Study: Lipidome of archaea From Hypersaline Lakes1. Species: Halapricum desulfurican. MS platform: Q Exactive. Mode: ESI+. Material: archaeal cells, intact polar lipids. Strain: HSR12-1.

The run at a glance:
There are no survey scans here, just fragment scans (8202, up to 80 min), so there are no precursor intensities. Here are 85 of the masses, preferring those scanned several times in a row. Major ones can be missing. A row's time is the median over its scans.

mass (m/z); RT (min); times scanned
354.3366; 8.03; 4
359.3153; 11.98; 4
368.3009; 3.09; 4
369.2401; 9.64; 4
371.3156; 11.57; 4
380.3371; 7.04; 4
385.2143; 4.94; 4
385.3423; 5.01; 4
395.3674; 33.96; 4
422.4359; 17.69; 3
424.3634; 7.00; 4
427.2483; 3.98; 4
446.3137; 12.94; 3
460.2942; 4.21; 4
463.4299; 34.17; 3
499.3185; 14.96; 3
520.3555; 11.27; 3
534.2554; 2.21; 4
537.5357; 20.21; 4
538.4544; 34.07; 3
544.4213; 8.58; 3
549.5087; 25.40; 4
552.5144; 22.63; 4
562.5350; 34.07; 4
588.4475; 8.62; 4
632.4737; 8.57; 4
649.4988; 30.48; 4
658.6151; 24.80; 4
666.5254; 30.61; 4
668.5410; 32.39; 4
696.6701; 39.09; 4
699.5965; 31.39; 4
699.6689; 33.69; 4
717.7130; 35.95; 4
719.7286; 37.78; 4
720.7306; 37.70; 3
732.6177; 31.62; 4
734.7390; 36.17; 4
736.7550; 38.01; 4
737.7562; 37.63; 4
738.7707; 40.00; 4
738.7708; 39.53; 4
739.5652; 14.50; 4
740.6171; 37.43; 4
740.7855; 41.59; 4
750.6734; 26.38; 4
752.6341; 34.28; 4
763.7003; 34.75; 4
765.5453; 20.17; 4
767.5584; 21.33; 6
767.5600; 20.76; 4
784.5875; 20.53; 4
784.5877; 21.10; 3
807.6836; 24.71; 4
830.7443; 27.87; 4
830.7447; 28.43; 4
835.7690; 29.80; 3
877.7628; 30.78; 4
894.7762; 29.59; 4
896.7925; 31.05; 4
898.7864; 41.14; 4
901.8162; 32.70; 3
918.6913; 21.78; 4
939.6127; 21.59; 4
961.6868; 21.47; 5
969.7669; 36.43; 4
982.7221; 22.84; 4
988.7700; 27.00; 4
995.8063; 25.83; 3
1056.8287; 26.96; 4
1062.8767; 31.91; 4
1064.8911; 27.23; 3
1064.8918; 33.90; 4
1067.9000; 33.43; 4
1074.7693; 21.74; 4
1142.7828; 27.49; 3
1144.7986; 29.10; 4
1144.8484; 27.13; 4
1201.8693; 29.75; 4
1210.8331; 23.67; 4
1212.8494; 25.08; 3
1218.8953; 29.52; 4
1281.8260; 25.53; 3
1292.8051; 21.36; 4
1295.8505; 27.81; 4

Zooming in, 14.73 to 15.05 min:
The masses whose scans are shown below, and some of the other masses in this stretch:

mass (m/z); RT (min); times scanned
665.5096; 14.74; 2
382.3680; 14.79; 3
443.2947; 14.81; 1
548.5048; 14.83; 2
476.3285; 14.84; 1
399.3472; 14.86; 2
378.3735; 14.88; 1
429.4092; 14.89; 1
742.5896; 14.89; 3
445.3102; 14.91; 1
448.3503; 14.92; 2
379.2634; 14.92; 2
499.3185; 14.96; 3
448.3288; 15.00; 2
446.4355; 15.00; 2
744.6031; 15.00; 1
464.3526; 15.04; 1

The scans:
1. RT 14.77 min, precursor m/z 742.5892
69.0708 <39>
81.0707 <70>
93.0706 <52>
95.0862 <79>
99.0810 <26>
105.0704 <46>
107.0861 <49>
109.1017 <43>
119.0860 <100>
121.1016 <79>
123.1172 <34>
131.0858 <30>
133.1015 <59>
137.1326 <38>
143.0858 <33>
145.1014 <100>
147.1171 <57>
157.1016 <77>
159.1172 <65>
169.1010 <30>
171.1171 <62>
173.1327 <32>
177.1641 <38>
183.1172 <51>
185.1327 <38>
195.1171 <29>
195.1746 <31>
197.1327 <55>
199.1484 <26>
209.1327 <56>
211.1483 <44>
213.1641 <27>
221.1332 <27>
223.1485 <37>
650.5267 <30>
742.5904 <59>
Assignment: Small ions: 159.1172 C12H15+, 157.1016 C12H13+, 147.1171 C11H15+, 145.1014 C11H13+, 143.0858 C11H11+, 137.1326 C10H17+, 133.1015 C10H13+, 131.0858 C10H11+, 123.1172 C9H15+, 121.1016 C9H13+, 119.0860 C9H11+, 109.1017 C8H13+, 107.0861 C8H11+, 105.0704 C8H9+, 99.0810 C6H11O+, 95.0862 C7H11+, 93.0706 C7H9+, 81.0707 C6H9+.

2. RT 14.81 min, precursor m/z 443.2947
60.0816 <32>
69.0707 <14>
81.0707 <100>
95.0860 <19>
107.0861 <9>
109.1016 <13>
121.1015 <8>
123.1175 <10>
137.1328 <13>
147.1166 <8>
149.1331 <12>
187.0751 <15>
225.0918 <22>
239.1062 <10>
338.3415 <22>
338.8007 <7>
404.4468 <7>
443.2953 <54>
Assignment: Composition C31H39O2+; not identified further. Estimated probability 0.95.
Fragment ions: 69.0707 C5H9+; 81.0707 C6H9+; 95.0860 C7H11+; 107.0861 C8H11+; 109.1016 C8H13+; 121.1015 C9H13+; 123.1175 C9H15+; 137.1328 C10H17+; 147.1166 C11H15+; 149.1331 C11H17+; 225.0918 C15H13O2+; 443.2953 C31H39O2+ precursor

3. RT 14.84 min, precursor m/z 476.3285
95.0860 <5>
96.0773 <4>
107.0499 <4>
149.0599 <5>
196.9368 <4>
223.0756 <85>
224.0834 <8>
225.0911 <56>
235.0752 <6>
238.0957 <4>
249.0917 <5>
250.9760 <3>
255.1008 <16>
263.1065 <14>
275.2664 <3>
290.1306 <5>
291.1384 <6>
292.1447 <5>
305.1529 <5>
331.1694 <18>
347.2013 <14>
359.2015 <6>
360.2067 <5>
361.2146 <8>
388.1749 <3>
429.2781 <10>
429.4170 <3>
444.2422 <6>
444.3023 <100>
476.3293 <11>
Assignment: Small ions: 95.0860 C7H11+. Candidate ion formulas, none certain: C30H42N3O2+, score 0.15.

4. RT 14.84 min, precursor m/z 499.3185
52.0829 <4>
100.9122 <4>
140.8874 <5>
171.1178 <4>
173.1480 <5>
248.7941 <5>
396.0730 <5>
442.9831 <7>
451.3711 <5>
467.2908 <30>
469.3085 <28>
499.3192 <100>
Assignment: Precursor loses CH2O to 469.3085. Small ions: 171.1178 C13H15+.

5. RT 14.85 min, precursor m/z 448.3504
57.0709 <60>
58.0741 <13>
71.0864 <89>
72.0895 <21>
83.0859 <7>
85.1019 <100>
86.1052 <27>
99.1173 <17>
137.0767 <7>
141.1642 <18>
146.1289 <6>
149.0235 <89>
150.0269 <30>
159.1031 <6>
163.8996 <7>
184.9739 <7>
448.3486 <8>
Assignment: Small ions: 149.0235 C8H5O3+, 141.1642 C10H21+, 99.1173 C7H15+, 85.1019 C6H13+, 83.0859 C6H11+. Commonly read as 149.0235 (phthalate), though other structures fit.

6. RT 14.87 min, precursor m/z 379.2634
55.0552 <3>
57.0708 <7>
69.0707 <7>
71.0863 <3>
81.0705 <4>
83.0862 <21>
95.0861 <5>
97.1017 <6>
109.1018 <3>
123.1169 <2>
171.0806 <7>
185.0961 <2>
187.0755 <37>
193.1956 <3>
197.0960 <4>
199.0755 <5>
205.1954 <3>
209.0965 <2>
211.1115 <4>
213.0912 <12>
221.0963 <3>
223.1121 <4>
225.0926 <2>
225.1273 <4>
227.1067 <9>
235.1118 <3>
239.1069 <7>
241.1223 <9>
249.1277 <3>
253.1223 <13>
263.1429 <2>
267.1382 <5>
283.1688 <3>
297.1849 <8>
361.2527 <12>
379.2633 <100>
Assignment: Ion formula probably C26H35O2+. Estimated probability 0.70.
Ranked candidates: CC(C)=CCCC(C)CCCC(C)=CCC1=C(C)C(=O)c2ccccc2C1=O as [M+H]+ 0.38; CC(C)=CCCC(C)=CCCC1(C)CCc2c(C)c(O)c3ccccc3c2O1 as [M+H]+ 0.05; CC(=CCC1=C(C)C(=O)c2ccccc2C1=O)CCCC(C)CCCC(C)CO as [M+H-H2O]+ 0.04; other 0.53
Fragment ions: 55.0552 C4H7+; 57.0708 C4H9+; 69.0707 C5H9+; 71.0863 C5H11+; 81.0705 C6H9+; 83.0862 C6H11+; 95.0861 C7H11+; 97.1017 C7H13+; 109.1018 C8H13+; 123.1169 C9H15+; 171.0806 C12H11O+; 185.0961 C13H13O+; 187.0755 C12H11O2+; 193.1956 C14H25+; 199.0755 C13H11O2+; 205.1954 C15H25+; 209.0965 C15H13O+; 213.0912 C14H13O2+; 221.0963 C16H13O+; 223.1121 C16H15O+; 225.0926 C15H13O2+; 239.1069 C16H15O2+; 249.1277 C18H17O+; 267.1382 C18H19O2+; 379.2633 C26H35O2+ precursor

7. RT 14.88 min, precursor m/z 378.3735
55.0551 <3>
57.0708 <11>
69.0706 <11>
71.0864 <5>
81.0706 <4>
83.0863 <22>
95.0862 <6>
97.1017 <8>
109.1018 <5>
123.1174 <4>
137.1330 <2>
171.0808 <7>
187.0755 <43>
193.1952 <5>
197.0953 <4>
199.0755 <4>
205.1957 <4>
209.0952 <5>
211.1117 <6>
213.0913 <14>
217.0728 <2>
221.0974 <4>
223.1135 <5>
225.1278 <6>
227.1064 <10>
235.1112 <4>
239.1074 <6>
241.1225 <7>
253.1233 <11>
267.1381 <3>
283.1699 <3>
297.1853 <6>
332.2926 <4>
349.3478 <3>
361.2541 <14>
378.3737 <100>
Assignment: Small ions: 171.0808 C12H11O+, 137.1330 C10H17+, 123.1174 C9H15+, 109.1018 C8H13+, 97.1017 C7H13+, 95.0862 C7H11+, 83.0863 C6H11+, 81.0706 C6H9+, 69.0706 C5H9+.

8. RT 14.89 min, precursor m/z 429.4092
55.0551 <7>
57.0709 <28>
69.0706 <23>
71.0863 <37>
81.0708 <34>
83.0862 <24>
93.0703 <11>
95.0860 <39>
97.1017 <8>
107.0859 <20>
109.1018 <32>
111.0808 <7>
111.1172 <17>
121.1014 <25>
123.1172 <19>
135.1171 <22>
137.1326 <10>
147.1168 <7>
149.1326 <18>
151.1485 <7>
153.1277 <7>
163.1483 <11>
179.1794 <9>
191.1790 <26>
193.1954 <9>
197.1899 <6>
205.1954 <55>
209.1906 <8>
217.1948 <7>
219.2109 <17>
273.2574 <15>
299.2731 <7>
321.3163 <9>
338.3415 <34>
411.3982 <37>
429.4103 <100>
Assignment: Composition C30H53O+; not identified further. Estimated probability 1.00.
Fragment ions: 55.0551 C4H7+; 57.0709 C4H9+; 69.0706 C5H9+; 71.0863 C5H11+; 81.0708 C6H9+; 83.0862 C6H11+; 93.0703 C7H9+; 95.0860 C7H11+; 97.1017 C7H13+; 107.0859 C8H11+; 109.1018 C8H13+; 111.0808 C7H11O+; 111.1172 C8H15+; 121.1014 C9H13+; 123.1172 C9H15+; 135.1171 C10H15+; 137.1326 C10H17+; 147.1168 C11H15+; 149.1326 C11H17+; 151.1485 C11H19+; 153.1277 C10H17O+; 163.1483 C12H19+; 179.1794 C13H23+; 193.1954 C14H25+; 205.1954 C15H25+; 209.1906 C14H25O+; 219.2109 C16H27+; 321.3163 C22H41O+; 429.4103 C30H53O+ precursor

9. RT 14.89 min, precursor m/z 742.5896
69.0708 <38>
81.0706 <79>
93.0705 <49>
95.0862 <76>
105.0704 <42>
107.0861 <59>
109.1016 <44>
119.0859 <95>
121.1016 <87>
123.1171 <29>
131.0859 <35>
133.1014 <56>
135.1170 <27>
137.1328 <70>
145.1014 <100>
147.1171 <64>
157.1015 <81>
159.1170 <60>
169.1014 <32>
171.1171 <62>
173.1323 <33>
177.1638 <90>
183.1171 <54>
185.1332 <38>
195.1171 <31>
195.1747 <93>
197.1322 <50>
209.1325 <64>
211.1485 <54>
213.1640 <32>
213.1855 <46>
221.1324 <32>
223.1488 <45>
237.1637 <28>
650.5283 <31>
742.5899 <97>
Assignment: Small ions: 171.1171 C13H15+, 157.1015 C12H13+, 147.1171 C11H15+, 145.1014 C11H13+, 137.1328 C10H17+, 135.1170 C10H15+, 133.1014 C10H13+, 131.0859 C10H11+, 123.1171 C9H15+, 121.1016 C9H13+, 119.0859 C9H11+, 109.1016 C8H13+, 107.0861 C8H11+, 105.0704 C8H9+, 95.0862 C7H11+, 93.0705 C7H9+, 81.0706 C6H9+.

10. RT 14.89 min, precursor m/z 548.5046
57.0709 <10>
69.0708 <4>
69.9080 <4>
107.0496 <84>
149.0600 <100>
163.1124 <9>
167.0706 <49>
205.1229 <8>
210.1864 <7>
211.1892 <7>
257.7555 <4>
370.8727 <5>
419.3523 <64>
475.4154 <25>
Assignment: [M+NH4]+ of C35H62O3; probably Irganox 1076, CCCCCCCCCCCCCCCCCCOC(=O)CCc1cc(C(C)(C)C)c(O)c(C(C)(C)C)c1 or a near isomer. Estimated probability 0.73. Likely class: Fatty Acyls.
Fragment ions: 57.0709 C4H9+; 69.0708 C5H9+; 107.0496 C7H7O+; 149.0600 C9H9O2+; 163.1124 C11H15O+; 167.0706 C9H11O3+; 205.1229 C13H17O2+; 210.1864 C13H24NO+; 475.4154 C31H55O3+ loss of C4H11N

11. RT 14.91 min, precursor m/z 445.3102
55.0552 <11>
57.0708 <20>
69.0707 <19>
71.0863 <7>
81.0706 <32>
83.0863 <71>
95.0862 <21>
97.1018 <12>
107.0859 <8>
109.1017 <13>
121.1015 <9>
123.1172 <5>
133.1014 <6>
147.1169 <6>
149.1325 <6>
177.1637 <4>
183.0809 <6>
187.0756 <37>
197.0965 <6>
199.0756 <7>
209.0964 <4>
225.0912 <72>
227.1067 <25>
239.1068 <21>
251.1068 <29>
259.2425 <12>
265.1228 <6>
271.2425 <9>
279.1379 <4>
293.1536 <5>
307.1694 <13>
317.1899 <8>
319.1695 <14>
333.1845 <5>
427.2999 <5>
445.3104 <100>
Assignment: Tentatively Menaquinone-4, CC(C)=CCCC(C)=CCCC(C)=CCCC(C)=CCC1=C(C)C(=O)c2ccccc2C1=O or a related isomer (C31H40O2, [M+H]+). Estimated probability 0.60.
Ranked candidates: Menaquinone-4, CC(C)=CCCC(C)=CCCC(C)=CCCC(C)=CCC1=C(C)C(=O)c2ccccc2C1=O as [M+H]+ 0.34; CC(C)=CCCC(C)=CCCC(C)=CCCC1(C)C=Cc2c(C)c(O)c3ccccc3c2O1 as [M+H]+ 0.27; CC(C)=CCCC(C)=CCCC(C)=CCCC(C)(O)C=Cc1c(C)c(O)c2ccccc2c1O as [M+H-H2O]+ 0.05; other 0.34
Fragment ions: 55.0552 C4H7+; 57.0708 C4H9+; 69.0707 C5H9+; 71.0863 C5H11+; 81.0706 C6H9+; 83.0863 C6H11+; 95.0862 C7H11+; 97.1018 C7H13+; 107.0859 C8H11+; 109.1017 C8H13+; 121.1015 C9H13+; 123.1172 C9H15+; 133.1014 C10H13+; 147.1169 C11H15+; 149.1325 C11H17+; 177.1637 C13H21+; 183.0809 C13H11O+; 187.0756 C12H11O2+; 197.0965 C14H13O+; 199.0756 C13H11O2+; 209.0964 C15H13O+; 225.0912 C15H13O2+; 259.2425 C19H31+; 265.1228 C18H17O2+; 271.2425 C20H31+; 445.3104 C31H41O2+ precursor

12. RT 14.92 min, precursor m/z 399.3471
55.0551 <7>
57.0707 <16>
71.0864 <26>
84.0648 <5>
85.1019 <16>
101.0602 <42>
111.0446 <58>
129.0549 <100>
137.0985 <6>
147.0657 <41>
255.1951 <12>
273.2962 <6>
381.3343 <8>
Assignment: C24H47O4+; most likely C24H46O4 as [M+H]+. No structure assigned. Estimated probability 0.98.
Ranked candidates for C24H46O4 [M+H]+: bis(7-methyloctyl) hexanedioate, CC(C)CCCCCCOC(=O)CCCCC(=O)OCCCCCCC(C)C 0.16; dinonyl hexanedioate, CCCCCCCCCOC(=O)CCCCC(=O)OCCCCCCCCC 0.03; other 0.81
Fragment ions: 55.0551 C4H7+; 57.0707 C4H9+; 71.0864 C5H11+; 85.1019 C6H13+; 101.0602 C5H9O2+; 111.0446 C6H7O2+; 129.0549 C6H9O3+; 147.0657 C6H11O4+

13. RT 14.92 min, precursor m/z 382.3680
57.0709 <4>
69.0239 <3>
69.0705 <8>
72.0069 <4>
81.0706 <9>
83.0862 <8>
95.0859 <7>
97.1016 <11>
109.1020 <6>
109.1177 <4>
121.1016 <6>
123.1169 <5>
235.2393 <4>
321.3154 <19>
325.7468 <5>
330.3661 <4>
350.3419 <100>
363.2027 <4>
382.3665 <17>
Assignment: Composition C24H48NO2+; not identified further.

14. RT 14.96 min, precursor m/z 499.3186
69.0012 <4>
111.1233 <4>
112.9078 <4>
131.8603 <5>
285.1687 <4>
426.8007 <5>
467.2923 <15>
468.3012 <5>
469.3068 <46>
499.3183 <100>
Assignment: Ion formula probably C29H48KO4+. Another ion of the same compound would help confirm this.

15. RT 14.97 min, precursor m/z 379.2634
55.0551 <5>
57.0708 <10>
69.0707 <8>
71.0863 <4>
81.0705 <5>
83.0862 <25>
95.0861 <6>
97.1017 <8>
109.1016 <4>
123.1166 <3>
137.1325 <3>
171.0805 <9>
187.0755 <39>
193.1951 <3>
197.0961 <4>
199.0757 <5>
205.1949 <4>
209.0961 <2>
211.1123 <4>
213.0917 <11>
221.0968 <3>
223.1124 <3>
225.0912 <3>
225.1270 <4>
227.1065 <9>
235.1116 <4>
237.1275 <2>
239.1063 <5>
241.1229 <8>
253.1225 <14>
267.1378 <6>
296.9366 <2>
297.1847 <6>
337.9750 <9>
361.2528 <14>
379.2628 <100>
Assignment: Ion formula probably C26H35O2+. Estimated probability 0.70. Likely class: Prenol lipids.
Ranked candidates: CC(C)=CCCC(C)CCCC(C)=CCC1=C(C)C(=O)c2ccccc2C1=O as [M+H]+ 0.38; CC(C)=CCCC(C)=CCCC1(C)CCc2c(C)c(O)c3ccccc3c2O1 as [M+H]+ 0.05; CC(=CCC1=C(C)C(=O)c2ccccc2C1=O)CCCC(C)CCCC(C)CO as [M+H-H2O]+ 0.04; other 0.53
Fragment ions: 55.0551 C4H7+; 57.0708 C4H9+; 69.0707 C5H9+; 71.0863 C5H11+; 81.0705 C6H9+; 83.0862 C6H11+; 95.0861 C7H11+; 97.1017 C7H13+; 109.1016 C8H13+; 123.1166 C9H15+; 137.1325 C10H17+; 171.0805 C12H11O+; 187.0755 C12H11O2+; 193.1951 C14H25+; 197.0961 C14H13O+; 199.0757 C13H11O2+; 209.0961 C15H13O+; 211.1123 C15H15O+; 213.0917 C14H13O2+; 221.0968 C16H13O+; 223.1124 C16H15O+; 225.0912 C15H13O2+; 237.1275 C17H17O+; 241.1229 C16H17O2+; 379.2628 C26H35O2+ precursor

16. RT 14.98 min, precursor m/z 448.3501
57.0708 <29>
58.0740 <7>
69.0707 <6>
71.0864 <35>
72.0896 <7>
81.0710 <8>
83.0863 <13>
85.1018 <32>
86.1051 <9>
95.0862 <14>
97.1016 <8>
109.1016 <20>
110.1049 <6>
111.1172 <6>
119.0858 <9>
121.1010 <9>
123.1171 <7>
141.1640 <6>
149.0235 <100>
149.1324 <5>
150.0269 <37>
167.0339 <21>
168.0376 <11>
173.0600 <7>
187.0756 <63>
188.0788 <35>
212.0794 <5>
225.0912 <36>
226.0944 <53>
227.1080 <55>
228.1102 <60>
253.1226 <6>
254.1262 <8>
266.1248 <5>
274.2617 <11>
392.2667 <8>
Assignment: Small ions: 141.1640 C10H21+, 123.1171 C9H15+, 119.0858 C9H11+, 111.1172 C8H15+, 109.1016 C8H13+, 97.1016 C7H13+, 95.0862 C7H11+, 85.1018 C6H13+, 83.0863 C6H11+, 69.0707 C5H9+.

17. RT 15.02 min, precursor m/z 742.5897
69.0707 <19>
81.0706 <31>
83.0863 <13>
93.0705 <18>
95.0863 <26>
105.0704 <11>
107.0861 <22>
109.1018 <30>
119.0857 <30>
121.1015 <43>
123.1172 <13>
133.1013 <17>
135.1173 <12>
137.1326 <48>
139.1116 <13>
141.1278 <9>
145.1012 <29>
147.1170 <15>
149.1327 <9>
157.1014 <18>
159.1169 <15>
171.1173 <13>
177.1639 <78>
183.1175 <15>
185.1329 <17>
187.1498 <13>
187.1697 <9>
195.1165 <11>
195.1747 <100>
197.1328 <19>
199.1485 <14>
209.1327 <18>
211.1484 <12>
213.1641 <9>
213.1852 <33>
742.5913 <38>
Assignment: Small ions: 171.1173 C13H15+, 141.1278 C9H17O+, 135.1173 C10H15+, 123.1172 C9H15+, 121.1015 C9H13+, 119.0857 C9H11+, 109.1018 C8H13+, 107.0861 C8H11+, 105.0704 C8H9+, 95.0863 C7H11+, 93.0705 C7H9+, 83.0863 C6H11+, 81.0706 C6H9+.

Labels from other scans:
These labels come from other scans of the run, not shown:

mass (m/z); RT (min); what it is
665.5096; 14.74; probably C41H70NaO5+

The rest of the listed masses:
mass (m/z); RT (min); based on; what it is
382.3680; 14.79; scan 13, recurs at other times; probably C24H48NO2+ (perhaps background, or a peak's tail)
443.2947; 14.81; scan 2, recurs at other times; C31H39O2+ (perhaps background, or a peak's tail)
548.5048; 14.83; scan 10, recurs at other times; likely Irganox 1076 or an isomer, C35H62O3 [M+NH4]+, usually a lab contaminant (perhaps background, or a peak's tail)
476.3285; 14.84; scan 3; unlabelled
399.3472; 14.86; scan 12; probably C24H46O4 [M+H]+
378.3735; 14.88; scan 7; unlabelled
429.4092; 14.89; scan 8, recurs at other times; C30H53O+ (perhaps background, or a peak's tail)
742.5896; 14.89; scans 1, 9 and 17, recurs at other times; unlabelled (perhaps background, or a peak's tail)
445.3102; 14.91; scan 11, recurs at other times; tentatively Menaquinone-4 or an isomer, C31H40O2 [M+H]+ (perhaps background, or a peak's tail)
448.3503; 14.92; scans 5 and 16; unlabelled
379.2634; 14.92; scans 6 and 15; tentatively C26H35O2+
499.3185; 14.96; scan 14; tentatively C29H48KO4+
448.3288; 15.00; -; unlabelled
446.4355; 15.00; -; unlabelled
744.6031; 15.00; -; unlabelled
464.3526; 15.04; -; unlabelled